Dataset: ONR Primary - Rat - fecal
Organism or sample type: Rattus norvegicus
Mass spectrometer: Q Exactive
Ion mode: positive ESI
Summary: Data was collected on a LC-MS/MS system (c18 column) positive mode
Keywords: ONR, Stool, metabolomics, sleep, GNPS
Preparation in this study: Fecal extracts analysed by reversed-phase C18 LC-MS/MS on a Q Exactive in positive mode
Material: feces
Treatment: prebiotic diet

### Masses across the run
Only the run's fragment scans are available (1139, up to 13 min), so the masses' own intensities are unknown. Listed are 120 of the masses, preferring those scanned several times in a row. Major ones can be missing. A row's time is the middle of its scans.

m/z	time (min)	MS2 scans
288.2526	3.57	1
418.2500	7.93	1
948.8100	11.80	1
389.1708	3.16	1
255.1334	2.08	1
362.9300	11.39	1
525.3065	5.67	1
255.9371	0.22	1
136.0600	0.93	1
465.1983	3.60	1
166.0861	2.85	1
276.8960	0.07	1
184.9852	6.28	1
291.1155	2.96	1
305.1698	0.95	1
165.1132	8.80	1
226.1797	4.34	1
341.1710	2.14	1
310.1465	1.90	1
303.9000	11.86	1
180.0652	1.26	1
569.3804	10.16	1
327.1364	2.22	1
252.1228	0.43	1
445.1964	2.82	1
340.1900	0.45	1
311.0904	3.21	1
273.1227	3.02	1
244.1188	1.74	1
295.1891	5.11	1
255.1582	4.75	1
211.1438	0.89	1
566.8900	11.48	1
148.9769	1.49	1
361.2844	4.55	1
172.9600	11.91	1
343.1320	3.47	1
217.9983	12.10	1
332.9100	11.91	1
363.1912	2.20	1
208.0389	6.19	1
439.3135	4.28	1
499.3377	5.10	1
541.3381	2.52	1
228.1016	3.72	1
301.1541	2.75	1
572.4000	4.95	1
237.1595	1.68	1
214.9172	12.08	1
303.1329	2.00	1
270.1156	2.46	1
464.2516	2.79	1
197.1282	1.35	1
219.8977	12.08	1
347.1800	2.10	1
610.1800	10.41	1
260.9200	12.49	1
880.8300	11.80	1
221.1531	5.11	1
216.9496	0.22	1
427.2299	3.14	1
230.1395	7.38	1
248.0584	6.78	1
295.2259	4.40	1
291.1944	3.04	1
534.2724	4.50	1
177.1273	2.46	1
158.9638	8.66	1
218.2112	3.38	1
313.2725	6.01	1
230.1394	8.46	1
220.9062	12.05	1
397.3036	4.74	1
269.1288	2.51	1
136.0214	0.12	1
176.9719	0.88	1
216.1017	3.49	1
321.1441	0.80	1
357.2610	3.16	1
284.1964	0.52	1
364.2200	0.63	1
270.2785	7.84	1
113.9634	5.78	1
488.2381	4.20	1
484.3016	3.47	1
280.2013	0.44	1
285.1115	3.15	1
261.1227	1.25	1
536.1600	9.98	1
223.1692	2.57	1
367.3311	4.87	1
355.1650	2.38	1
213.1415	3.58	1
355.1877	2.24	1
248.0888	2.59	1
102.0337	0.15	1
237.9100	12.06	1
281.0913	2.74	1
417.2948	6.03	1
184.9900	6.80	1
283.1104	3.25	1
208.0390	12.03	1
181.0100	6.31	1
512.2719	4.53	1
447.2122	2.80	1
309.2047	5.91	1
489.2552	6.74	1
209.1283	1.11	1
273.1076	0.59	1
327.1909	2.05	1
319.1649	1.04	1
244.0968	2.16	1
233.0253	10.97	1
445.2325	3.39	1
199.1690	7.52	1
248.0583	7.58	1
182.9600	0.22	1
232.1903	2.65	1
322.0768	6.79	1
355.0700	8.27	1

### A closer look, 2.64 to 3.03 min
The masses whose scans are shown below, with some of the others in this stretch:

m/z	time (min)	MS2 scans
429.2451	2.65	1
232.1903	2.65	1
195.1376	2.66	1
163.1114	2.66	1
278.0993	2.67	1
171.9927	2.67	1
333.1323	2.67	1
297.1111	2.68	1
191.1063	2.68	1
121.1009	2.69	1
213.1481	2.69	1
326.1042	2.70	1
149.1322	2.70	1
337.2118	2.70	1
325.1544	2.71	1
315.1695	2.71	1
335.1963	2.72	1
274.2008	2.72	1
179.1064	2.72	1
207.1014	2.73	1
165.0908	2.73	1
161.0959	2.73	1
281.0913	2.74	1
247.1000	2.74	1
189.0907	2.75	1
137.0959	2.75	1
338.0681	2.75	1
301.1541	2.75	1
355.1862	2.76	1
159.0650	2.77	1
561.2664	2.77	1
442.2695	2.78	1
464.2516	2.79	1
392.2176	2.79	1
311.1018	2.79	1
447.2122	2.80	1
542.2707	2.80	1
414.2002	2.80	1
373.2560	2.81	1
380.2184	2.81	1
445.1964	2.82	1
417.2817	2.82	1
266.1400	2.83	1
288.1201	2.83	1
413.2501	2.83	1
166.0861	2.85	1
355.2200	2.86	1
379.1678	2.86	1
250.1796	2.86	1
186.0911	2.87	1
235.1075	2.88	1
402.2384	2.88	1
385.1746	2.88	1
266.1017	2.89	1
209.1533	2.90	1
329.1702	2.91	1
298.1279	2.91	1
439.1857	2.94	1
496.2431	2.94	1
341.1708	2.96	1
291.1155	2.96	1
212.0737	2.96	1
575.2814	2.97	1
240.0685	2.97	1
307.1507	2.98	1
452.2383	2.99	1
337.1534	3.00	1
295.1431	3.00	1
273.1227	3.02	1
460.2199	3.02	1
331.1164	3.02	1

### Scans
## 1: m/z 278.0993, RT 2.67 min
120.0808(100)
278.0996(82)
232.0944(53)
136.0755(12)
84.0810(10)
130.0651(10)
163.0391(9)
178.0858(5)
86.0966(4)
Tentative composition C12H17NNaO5+. This ion alone may not settle the call.
Fragment ions:
- 84.0810: C5H10N+
- 86.0966: C5H12N+
- 120.0808: C8H10N+
- 130.0651: C9H8N+
- 136.0755: C8H10NO+
- 163.0391: C9H7O3+
- 178.0858: C10H12NO2+
- 232.0944: C11H15NNaO3+ (loss of CH2O2)
- 278.0996: precursor

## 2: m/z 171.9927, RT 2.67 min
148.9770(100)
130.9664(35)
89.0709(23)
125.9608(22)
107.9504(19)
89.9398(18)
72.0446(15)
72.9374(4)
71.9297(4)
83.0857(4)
Likely inorganic or metal-containing ion.

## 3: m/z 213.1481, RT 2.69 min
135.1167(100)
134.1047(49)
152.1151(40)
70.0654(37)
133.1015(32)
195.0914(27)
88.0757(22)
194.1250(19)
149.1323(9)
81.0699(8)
Fragments with one fitting formula: 149.1323 C11H17+, 135.1167 C10H15+, 81.0699 C6H9+.

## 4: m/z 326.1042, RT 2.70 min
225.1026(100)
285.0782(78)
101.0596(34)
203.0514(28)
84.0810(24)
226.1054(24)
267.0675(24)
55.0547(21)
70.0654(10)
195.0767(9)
Fragments with one fitting formula: 84.0810 C5H10N+, 70.0654 C4H8N+, 55.0547 C4H7+.

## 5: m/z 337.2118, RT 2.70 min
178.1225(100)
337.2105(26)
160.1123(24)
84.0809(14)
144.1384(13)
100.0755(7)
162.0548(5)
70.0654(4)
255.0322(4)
C18H29N2O4+; most likely C18H28N2O4 as [M+H]+. No structure assigned.
Fragment ions:
- 70.0654: C4H8N+
- 84.0809: C5H10N+
- 100.0755: C5H10NO+
- 144.1384: C8H18NO+
- 160.1123: C11H14N+
- 162.0548: C9H8NO2+
- 178.1225: C11H16NO+
- 337.2105: precursor

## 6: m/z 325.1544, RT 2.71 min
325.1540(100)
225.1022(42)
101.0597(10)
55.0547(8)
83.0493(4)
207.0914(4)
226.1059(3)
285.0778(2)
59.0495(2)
Best formula C19H20N2O3 as [M+H]+; not identified further.
Fragment ions:
- 55.0547: C4H7+
- 59.0495: C3H7O+
- 83.0493: C5H7O+
- 101.0597: C5H9O2+
- 207.0914: C14H11N2+
- 225.1022: C14H13N2O+
- 325.1540: precursor

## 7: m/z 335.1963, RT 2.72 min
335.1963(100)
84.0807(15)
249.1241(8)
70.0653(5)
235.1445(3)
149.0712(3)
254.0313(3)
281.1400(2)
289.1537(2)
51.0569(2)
Tentative formulas, best first: C18H27N2O4+, score 0.67. Top candidate: [M+H]+ of C18H26N2O4. Assuming C18H27N2O4+: assigned product ions: 289.1537 C16H21N2O3+, 249.1241 C13H17N2O3+, 235.1445 C13H19N2O2+, 149.0712 C8H9N2O+, 84.0807 C5H10N+, 70.0653 C4H8N+.

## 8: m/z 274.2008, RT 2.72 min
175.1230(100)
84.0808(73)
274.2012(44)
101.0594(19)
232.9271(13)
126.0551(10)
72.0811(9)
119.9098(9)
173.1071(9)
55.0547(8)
The ion is C14H28NO4+. This scan alone may not settle the call.

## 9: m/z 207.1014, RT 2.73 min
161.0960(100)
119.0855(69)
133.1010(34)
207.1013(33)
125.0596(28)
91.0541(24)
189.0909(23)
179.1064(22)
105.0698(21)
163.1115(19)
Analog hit: 2-Methyl-3-methoxy-4-phenylbutyric acid | COC(Cc1ccccc1)C(C)C(=O)O | [M+H]+ | delta -2.0157 | -H2. Formula C12H14O3, [M+H]+. The scaffold is a hypothesis.
Fragment ions:
- 91.0541: C7H7+
- 105.0698: C8H9+
- 119.0855: C9H11+ (loss of C3H4O3)
- 133.1010: C10H13+ (loss of C2H2O3)
- 161.0960: C11H13O+ (loss of CH2O2)
- 163.1115: C11H15O+ (loss of CO2)
- 179.1064: C11H15O2+ (loss of CO)
- 189.0909: C12H13O2+ (loss of H2O)
- 207.1013: precursor

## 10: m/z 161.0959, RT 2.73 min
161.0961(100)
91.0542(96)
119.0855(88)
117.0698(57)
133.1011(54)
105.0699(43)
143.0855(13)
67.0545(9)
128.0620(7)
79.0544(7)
The ion is C11H13O+.
Fragment ions:
- 67.0545: C5H7+ (loss of C6H6O)
- 79.0544: C6H7+ (loss of C5H6O)
- 91.0542: C7H7+ (loss of C4H6O)
- 105.0699: C8H9+ (loss of C3H4O)
- 117.0698: C9H9+ (loss of C2H4O)
- 119.0855: C9H11+ (loss of C2H2O)
- 133.1011: C10H13+ (loss of CO)
- 143.0855: C11H11+ (loss of H2O)
- 161.0961: precursor

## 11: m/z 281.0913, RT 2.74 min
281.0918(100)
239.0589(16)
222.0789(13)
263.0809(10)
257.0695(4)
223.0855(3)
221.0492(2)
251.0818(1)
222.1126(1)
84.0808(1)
C16H13N2O3+; most likely C16H12N2O3 as [M+H]+. No structure assigned.
Fragment ions:
- 222.0789: C14H10N2O+•
- 223.0855: C14H11N2O+ (loss of C2H2O2)
- 239.0589: C14H9NO3+•
- 251.0818: C15H11N2O2+ (loss of CH2O)
- 263.0809: C16H11N2O2+ (loss of H2O)
- 281.0918: precursor

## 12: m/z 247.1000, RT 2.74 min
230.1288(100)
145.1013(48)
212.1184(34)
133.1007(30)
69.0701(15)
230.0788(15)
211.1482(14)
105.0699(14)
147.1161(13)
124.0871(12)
Fragments with one fitting formula: 145.1013 C11H13+, 133.1007 C10H13+, 105.0699 C8H9+, 69.0701 C5H9+.

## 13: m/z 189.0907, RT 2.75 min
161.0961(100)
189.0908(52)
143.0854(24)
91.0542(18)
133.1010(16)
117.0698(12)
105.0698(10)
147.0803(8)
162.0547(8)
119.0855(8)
Elutes with scan 9, and together they fit one molecule, C12H14O3, as [M+H]+ there and [M+H-H2O]+ here. That would make the ion C12H13O2+.
Fragment ions:
- 91.0542: C7H7+ (loss of C5H6O2)
- 105.0698: C8H9+ (loss of C4H4O2)
- 117.0698: C9H9+ (loss of C3H4O2)
- 119.0855: C9H11+ (loss of C3H2O2)
- 133.1010: C10H13+ (loss of C2O2)
- 143.0854: C11H11+ (loss of CH2O2)
- 147.0803: C10H11O+ (loss of C2H2O)
- 161.0961: C11H13O+ (loss of CO)
- 189.0908: precursor

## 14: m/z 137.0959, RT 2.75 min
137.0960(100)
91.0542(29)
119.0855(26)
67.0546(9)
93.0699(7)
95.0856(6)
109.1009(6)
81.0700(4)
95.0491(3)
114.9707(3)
The ion is C9H13O+.
Fragment ions:
- 67.0546: C5H7+ (loss of C4H6O)
- 81.0700: C6H9+ (loss of C3H4O)
- 91.0542: C7H7+ (loss of C2H6O)
- 93.0699: C7H9+ (loss of C2H4O)
- 95.0491: C6H7O+ (loss of C3H6)
- 95.0856: C7H11+ (loss of C2H2O)
- 109.1009: C8H13+ (loss of CO)
- 119.0855: C9H11+ (loss of H2O)
- 137.0960: precursor

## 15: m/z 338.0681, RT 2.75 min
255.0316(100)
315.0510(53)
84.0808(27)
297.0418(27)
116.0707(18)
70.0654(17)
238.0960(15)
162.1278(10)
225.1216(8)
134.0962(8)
Fragments with one fitting formula: 134.0962 C9H12N+, 116.0707 C5H10NO2+, 84.0808 C5H10N+, 70.0654 C4H8N+.

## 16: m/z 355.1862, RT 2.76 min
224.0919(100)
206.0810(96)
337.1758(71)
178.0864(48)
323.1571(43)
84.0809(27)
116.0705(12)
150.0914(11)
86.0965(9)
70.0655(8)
Precursor loses H2O to 337.1758. Tentative formulas, best first: C17H27N2O6+, score 0.68. Top candidate: [M+H]+ of C17H26N2O6. Assuming C17H27N2O6+: fragments: 337.1758 C17H25N2O5+, 224.0919 C11H14NO4+, 206.0810 C11H12NO3+, 178.0864 C10H12NO2+, 150.0914 C9H12NO+, 116.0705 C5H10NO2+, 86.0965 C5H12N+, 84.0809 C5H10N+, 70.0655 C4H8N+.

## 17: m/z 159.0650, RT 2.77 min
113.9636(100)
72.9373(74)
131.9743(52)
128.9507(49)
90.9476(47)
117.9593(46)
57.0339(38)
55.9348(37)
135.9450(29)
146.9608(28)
Tentative composition C7H11O4+. This scan alone may not settle the call. Much of the strong signal is not assigned to this ion.

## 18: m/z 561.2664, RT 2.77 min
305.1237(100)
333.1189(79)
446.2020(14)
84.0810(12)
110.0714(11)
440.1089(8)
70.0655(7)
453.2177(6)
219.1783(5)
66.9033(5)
Fragments with one fitting formula: 84.0810 C5H10N+, 70.0655 C4H8N+.

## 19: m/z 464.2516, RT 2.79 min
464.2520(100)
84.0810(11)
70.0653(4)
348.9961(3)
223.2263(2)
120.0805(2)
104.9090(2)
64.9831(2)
C25H35N3NaO4+; most likely C25H35N3O4 as [M+Na]+. No structure assigned. This ion alone may not settle the call.
Fragment ions:
- 70.0653: C4H8N+
- 84.0810: C5H10N+
- 120.0805: C8H10N+
- 464.2520: precursor

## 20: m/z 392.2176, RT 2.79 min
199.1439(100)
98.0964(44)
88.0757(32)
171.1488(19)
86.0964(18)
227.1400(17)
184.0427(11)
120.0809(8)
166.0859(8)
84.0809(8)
Tentative composition C20H30N3O5+.
Fragment ions:
- 84.0809: C5H10N+
- 86.0964: C5H12N+
- 88.0757: C4H10NO+
- 98.0964: C6H12N+
- 120.0809: C8H10N+
- 166.0859: C9H12NO2+
- 171.1488: C9H19N2O+
- 199.1439: C10H19N2O2+
- 227.1400: C11H19N2O3+

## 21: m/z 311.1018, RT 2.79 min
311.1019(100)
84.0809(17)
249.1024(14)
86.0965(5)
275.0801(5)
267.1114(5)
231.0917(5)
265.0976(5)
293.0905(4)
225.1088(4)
Best formula C17H14N2O4 as [M+H]+; not identified further.
Fragment ions:
- 231.0917: C16H11N2+ (loss of CH4O4)
- 249.1024: C16H13N2O+ (loss of CH2O3)
- 265.0976: C16H13N2O2+ (loss of CH2O2)
- 267.1114: C16H15N2O2+ (loss of CO2)
- 275.0801: C17H11N2O2+ (loss of 2 H2O)
- 293.0905: C17H13N2O3+ (loss of H2O)
- 311.1019: precursor

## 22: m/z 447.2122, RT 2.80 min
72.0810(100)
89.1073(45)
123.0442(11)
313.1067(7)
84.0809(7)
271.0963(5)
Tentative formulas, best first: C23H31N2O7+, score 0.72. Assuming C23H31N2O7+: fragments: 313.1067 C18H17O5+, 271.0963 C16H15O4+, 123.0442 C7H7O2+, 89.1073 C4H13N2+, 84.0809 C5H10N+, 72.0810 C4H10N+.

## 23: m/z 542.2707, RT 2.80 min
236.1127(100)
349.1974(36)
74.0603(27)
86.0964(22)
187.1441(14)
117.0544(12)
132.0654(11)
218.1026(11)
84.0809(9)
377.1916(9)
C25H40N3O10+; most likely C25H39N3O10 as [M+H]+. No structure assigned. Likely class: Carboxylic acids and derivatives.
Fragment ions:
- 74.0603: C3H8NO+
- 84.0809: C5H10N+
- 86.0964: C5H12N+
- 117.0544: C5H9O3+
- 132.0654: C5H10NO3+
- 187.1441: C9H19N2O2+
- 218.1026: C9H16NO5+
- 236.1127: C9H18NO6+
- 349.1974: C15H29N2O7+
- 377.1916: C16H29N2O8+
Possible structures for C25H39N3O10 [M+H]+ (probability):
- CC(C)CC(NC(=O)C(NCC(=O)C(O)C(O)C(O)CO)C(C)O)C(=O)NC(Cc1ccccc1)C(=O)O (in silico), p=7%
- CCC(C)C(NC(=O)C(NCC(=O)C(O)C(O)C(O)CO)C(C)O)C(=O)NC(Cc1ccccc1)C(=O)O (in silico), p=5%
- none of these, p=88%

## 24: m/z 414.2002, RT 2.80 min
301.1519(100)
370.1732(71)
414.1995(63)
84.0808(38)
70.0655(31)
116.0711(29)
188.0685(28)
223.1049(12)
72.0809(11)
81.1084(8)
Fragments with one fitting formula: 116.0711 C5H10NO2+, 84.0808 C5H10N+, 72.0809 C4H10N+, 70.0655 C4H8N+.

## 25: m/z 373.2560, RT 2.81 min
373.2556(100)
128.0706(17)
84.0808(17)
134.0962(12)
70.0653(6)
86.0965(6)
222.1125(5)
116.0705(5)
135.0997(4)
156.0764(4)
Fragments with one fitting formula: 156.0764 C6H10N3O2+, 134.0962 C9H12N+, 116.0705 C5H10NO2+, 86.0965 C5H12N+, 84.0808 C5H10N+, 70.0653 C4H8N+.

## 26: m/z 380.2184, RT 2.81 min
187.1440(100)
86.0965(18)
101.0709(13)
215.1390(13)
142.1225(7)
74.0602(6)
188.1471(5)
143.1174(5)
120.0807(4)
C19H30N3O5+; most likely C19H29N3O5 as [M+H]+. No structure assigned. Likely class: Polypeptides.
Fragment ions:
- 74.0602: C3H8NO+
- 86.0965: C5H12N+
- 101.0709: C4H9N2O+
- 120.0807: C8H10N+
- 142.1225: C8H16NO+
- 143.1174: C7H15N2O+
- 187.1440: C9H19N2O2+
- 215.1390: C10H19N2O3+
Possible structures for C19H29N3O5 [M+H]+ (probability):
- Thr-Ile-Phe, CCC(C)C(NC(=O)C(N)C(C)O)C(=O)NC(Cc1ccccc1)C(=O)O, p=44%
- Thr-Leu-Phe, CC(C)CC(NC(=O)C(N)C(C)O)C(=O)NC(Cc1ccccc1)C(=O)O, p=7%
- none of these, p=49%

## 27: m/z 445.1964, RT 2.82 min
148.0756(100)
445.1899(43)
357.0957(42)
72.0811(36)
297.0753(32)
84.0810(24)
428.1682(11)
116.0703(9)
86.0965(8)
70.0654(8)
Tentative formulas, best first: C23H29N2O7+, score 0.88. Assuming C23H29N2O7+: assigned product ions: 428.1682 C23H26NO7+, 357.0957 C19H17O7+, 297.0753 C17H13O5+, 148.0756 C9H10NO+, 116.0703 C5H10NO2+, 86.0965 C5H12N+, 84.0810 C5H10N+, 72.0811 C4H10N+, 70.0654 C4H8N+.

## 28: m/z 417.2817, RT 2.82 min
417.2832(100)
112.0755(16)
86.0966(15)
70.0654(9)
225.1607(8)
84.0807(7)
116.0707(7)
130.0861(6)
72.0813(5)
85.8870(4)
Fragments with one fitting formula: 116.0707 C5H10NO2+, 86.0966 C5H12N+, 84.0807 C5H10N+, 72.0813 C4H10N+, 70.0654 C4H8N+.

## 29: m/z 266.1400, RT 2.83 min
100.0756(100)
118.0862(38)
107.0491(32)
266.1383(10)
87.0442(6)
The ion is C14H20NO4+.
Fragment ions:
- 87.0442: C4H7O2+
- 100.0756: C5H10NO+
- 107.0491: C7H7O+
- 118.0862: C5H12NO2+
- 266.1383: precursor

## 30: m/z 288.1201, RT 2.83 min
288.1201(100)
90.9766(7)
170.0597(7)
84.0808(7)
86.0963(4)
Tentative composition C14H19NNaO4+.
Fragment ions:
- 84.0808: C5H10N+
- 86.0963: C5H12N+
- 170.0597: C11H8NO+
- 288.1201: precursor

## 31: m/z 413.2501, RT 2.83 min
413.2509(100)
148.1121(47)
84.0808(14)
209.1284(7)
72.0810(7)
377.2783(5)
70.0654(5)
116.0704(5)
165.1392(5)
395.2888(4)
Fragments with one fitting formula: 165.1392 C10H17N2+, 148.1121 C10H14N+, 116.0704 C5H10NO2+, 84.0808 C5H10N+, 72.0810 C4H10N+, 70.0654 C4H8N+. Tentative formulas, best first: C18H33N6O5+, score 0.12.

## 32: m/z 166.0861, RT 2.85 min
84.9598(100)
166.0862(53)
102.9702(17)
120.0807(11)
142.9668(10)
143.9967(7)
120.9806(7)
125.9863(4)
The ion is C9H12NO2+. Much of the strong signal is not assigned to this ion.

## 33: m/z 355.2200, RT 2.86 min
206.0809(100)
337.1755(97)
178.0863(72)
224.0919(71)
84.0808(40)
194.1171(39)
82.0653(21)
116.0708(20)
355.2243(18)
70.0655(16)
Fragments with one fitting formula: 116.0708 C5H10NO2+, 84.0808 C5H10N+, 82.0653 C5H8N+, 70.0655 C4H8N+.

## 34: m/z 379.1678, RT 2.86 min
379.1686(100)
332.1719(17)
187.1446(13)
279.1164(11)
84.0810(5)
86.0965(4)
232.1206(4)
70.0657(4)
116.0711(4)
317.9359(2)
Fragments with one fitting formula: 116.0711 C5H10NO2+, 86.0965 C5H12N+, 84.0810 C5H10N+, 70.0657 C4H8N+. Tentative formulas, best first: C19H27N2O4S+, score 0.43.

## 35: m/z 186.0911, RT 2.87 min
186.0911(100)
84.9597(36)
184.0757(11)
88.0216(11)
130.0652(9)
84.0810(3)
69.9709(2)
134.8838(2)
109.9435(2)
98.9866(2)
Fragments with one fitting formula: 130.0652 C9H8N+, 84.0810 C5H10N+.

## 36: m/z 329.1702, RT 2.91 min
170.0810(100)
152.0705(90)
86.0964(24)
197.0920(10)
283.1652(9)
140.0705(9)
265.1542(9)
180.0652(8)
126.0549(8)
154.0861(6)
C15H25N2O6+; most likely C15H24N2O6 as [M+H]+. No structure assigned. Likely class: Carboxylic acids and derivatives.
Fragment ions:
- 86.0964: C5H12N+
- 126.0549: C6H8NO2+
- 140.0705: C7H10NO2+
- 152.0705: C8H10NO2+
- 154.0861: C8H12NO2+
- 170.0810: C8H12NO3+
- 180.0652: C9H10NO3+
- 197.0920: C9H13N2O3+
- 265.1542: C14H21N2O3+ (loss of CH2O2 + H2O)
- 283.1652: C14H23N2O4+ (loss of CH2O2)

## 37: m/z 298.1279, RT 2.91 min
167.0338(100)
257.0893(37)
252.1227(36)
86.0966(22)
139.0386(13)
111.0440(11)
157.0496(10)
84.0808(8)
C14H20NO6+; most likely C14H19NO6 as [M+H]+. No structure assigned. Likely class: Carboxylic acids and derivatives.
Fragment ions:
- 84.0808: C5H10N+
- 86.0966: C5H12N+
- 111.0440: C6H7O2+
- 139.0386: C7H7O3+
- 157.0496: C7H9O4+
- 167.0338: C8H7O4+
- 252.1227: C13H18NO4+ (loss of CH2O2)
- 257.0893: C11H15NO6+•

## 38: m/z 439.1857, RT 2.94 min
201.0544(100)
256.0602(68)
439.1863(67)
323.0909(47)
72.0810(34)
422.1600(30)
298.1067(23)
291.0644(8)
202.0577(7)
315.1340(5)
Tentative composition C24H27N2O6+.
Fragment ions:
- 72.0810: C4H10N+
- 201.0544: C12H9O3+
- 256.0602: C14H10NO4+
- 291.0644: C18H11O4+
- 298.1067: C17H16NO4+
- 315.1340: C17H19N2O4+
- 323.0909: C19H15O5+
- 422.1600: C24H24NO6+ (loss of NH3)
- 439.1863: precursor

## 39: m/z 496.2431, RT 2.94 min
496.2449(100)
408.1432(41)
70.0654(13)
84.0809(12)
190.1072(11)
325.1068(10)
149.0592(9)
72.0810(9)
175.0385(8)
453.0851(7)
C27H34N3O6+; most likely C27H33N3O6 as [M+H]+. No structure assigned.
Fragment ions:
- 70.0654: C4H8N+
- 72.0810: C4H10N+
- 84.0809: C5H10N+
- 149.0592: C9H9O2+
- 175.0385: C10H7O3+
- 190.1072: C8H16NO4+
- 325.1068: C19H17O5+
- 408.1432: C23H22NO6+ (loss of C4H12N2)
- 496.2449: precursor
Possible structures for C27H33N3O6 [M+H]+ (probability):
- COc1c2ccc(c1OC)Oc1cc(ccc1O)C=CC(=O)NCCCNCCCCNC(=O)C=C2, p=9%
- COc1ccc2cc1Oc1cc(cc(OC)c1O)C=CC(=O)NCCCCNCCCNC(=O)C=C2, p=6%
- COc1cc2ccc1Oc1cc(cc(OC)c1O)C=CC(=O)NCCCCNCCCNC(=O)C=C2 (in silico), p=4%
- COc1cc2ccc1Oc1cc(cc(OC)c1O)C=CC(=O)NCCCNCCCCNC(=O)C=C2 (in silico), p=3%
- none of these, p=78%

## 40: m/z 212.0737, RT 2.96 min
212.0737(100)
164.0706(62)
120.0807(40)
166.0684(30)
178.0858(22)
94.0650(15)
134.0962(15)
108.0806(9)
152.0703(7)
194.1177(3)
Tentative composition C10H14NO2S+.
Fragment ions:
- 94.0650: C6H8N+
- 108.0806: C7H10N+
- 120.0807: C8H10N+ (loss of C2H4O2S)
- 134.0962: C9H12N+ (loss of CH2O2S)
- 152.0703: C8H10NO2+ (loss of C2H4S)
- 164.0706: C9H10NO2+ (loss of CH4S)
- 166.0684: C9H12NS+ (loss of CH2O2)
- 178.0858: C10H12NO2+ (loss of H2S)
- 212.0737: precursor

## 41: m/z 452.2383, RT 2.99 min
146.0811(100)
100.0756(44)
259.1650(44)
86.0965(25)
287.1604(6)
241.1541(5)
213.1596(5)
C22H34N3O7+; most likely C22H33N3O7 as [M+H]+. No structure assigned.
Fragment ions:
- 86.0965: C5H12N+
- 100.0756: C5H10NO+
- 146.0811: C6H12NO3+
- 213.1596: C11H21N2O2+
- 241.1541: C12H21N2O3+
- 259.1650: C12H23N2O4+
- 287.1604: C13H23N2O5+

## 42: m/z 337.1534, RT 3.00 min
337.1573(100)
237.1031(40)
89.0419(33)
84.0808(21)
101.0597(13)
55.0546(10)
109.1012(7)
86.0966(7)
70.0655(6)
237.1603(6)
Fragments with one fitting formula: 109.1012 C8H13+, 86.0966 C5H12N+, 84.0808 C5H10N+, 70.0655 C4H8N+, 55.0546 C4H7+. Tentative formulas, best first: C12H25N4O5S+, score 0.11.

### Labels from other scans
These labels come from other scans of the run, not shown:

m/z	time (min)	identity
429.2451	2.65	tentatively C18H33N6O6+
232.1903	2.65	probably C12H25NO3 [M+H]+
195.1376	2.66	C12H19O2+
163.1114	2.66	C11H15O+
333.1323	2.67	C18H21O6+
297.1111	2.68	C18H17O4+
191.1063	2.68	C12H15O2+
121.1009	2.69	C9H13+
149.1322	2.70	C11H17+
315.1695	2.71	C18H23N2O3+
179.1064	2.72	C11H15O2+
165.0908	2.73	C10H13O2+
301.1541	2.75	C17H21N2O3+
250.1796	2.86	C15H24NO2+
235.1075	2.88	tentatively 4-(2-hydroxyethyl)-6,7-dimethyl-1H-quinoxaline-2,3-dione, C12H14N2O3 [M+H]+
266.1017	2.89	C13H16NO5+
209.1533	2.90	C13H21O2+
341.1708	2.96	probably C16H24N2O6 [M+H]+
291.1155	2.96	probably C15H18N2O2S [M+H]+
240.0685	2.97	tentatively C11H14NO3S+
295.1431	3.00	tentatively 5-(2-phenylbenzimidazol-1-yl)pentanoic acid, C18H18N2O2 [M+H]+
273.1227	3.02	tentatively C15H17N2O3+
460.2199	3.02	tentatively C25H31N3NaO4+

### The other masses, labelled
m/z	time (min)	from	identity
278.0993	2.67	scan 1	tentatively C12H17NNaO5+
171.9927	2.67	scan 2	probably an inorganic or metal-containing ion
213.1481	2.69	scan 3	not assigned
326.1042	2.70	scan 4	not assigned
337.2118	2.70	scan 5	probably C18H28N2O4 [M+H]+
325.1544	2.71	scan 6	probably C19H20N2O3 [M+H]+
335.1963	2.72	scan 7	not assigned
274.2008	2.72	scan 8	probably C14H28NO4+
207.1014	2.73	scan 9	probably C12H14O3 [M+H]+
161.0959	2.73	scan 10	C11H13O+
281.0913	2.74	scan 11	probably C16H12N2O3 [M+H]+
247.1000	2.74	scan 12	not assigned
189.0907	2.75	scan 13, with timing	probably [M+H-H2O]+ of the molecule that gives 207.1014 (C12H14O3)
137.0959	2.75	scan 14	C9H13O+
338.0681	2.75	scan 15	not assigned
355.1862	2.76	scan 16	not assigned
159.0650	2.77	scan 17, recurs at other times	tentatively C7H11O4+ (the spectrum may be mixed) (perhaps background, or a peak's tail)
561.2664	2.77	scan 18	not assigned
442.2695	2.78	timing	probably [M+H]+ of the molecule that gives 464.2516 (C25H35N3O4)
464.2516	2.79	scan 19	probably C25H35N3O4 [M+Na]+
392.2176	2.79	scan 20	tentatively C20H30N3O5+
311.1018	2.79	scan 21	probably C17H14N2O4 [M+H]+
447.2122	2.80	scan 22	not assigned
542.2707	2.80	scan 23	probably C25H39N3O10 [M+H]+
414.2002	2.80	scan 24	not assigned
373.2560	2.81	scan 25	not assigned
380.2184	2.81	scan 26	probably C19H29N3O5 [M+H]+
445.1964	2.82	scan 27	not assigned
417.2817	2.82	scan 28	not assigned
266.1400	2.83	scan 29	C14H20NO4+
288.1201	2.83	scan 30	tentatively C14H19NNaO4+
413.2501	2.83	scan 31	not assigned
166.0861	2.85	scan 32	probably C9H12NO2+ (the spectrum may be mixed)
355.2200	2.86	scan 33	not assigned
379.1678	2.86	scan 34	not assigned
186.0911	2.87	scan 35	not assigned
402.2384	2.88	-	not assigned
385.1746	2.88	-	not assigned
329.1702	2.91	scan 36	probably C15H24N2O6 [M+H]+
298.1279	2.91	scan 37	probably C14H19NO6 [M+H]+
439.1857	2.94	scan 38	tentatively C24H27N2O6+
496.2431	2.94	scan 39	probably C27H33N3O6 [M+H]+
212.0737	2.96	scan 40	tentatively C10H14NO2S+
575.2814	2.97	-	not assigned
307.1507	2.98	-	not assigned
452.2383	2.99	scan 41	probably C22H33N3O7 [M+H]+
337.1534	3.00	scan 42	not assigned
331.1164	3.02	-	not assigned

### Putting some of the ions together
- At 2.73 min, 2 masses probably come from one molecule, C12H14O3: 207.1014 [M+H]+ and 189.0907 [M+H-H2O]+.
- At 2.79 min, 2 masses probably come from one molecule, C25H35N3O4: 464.2516 [M+Na]+ and 442.2695 [M+H]+.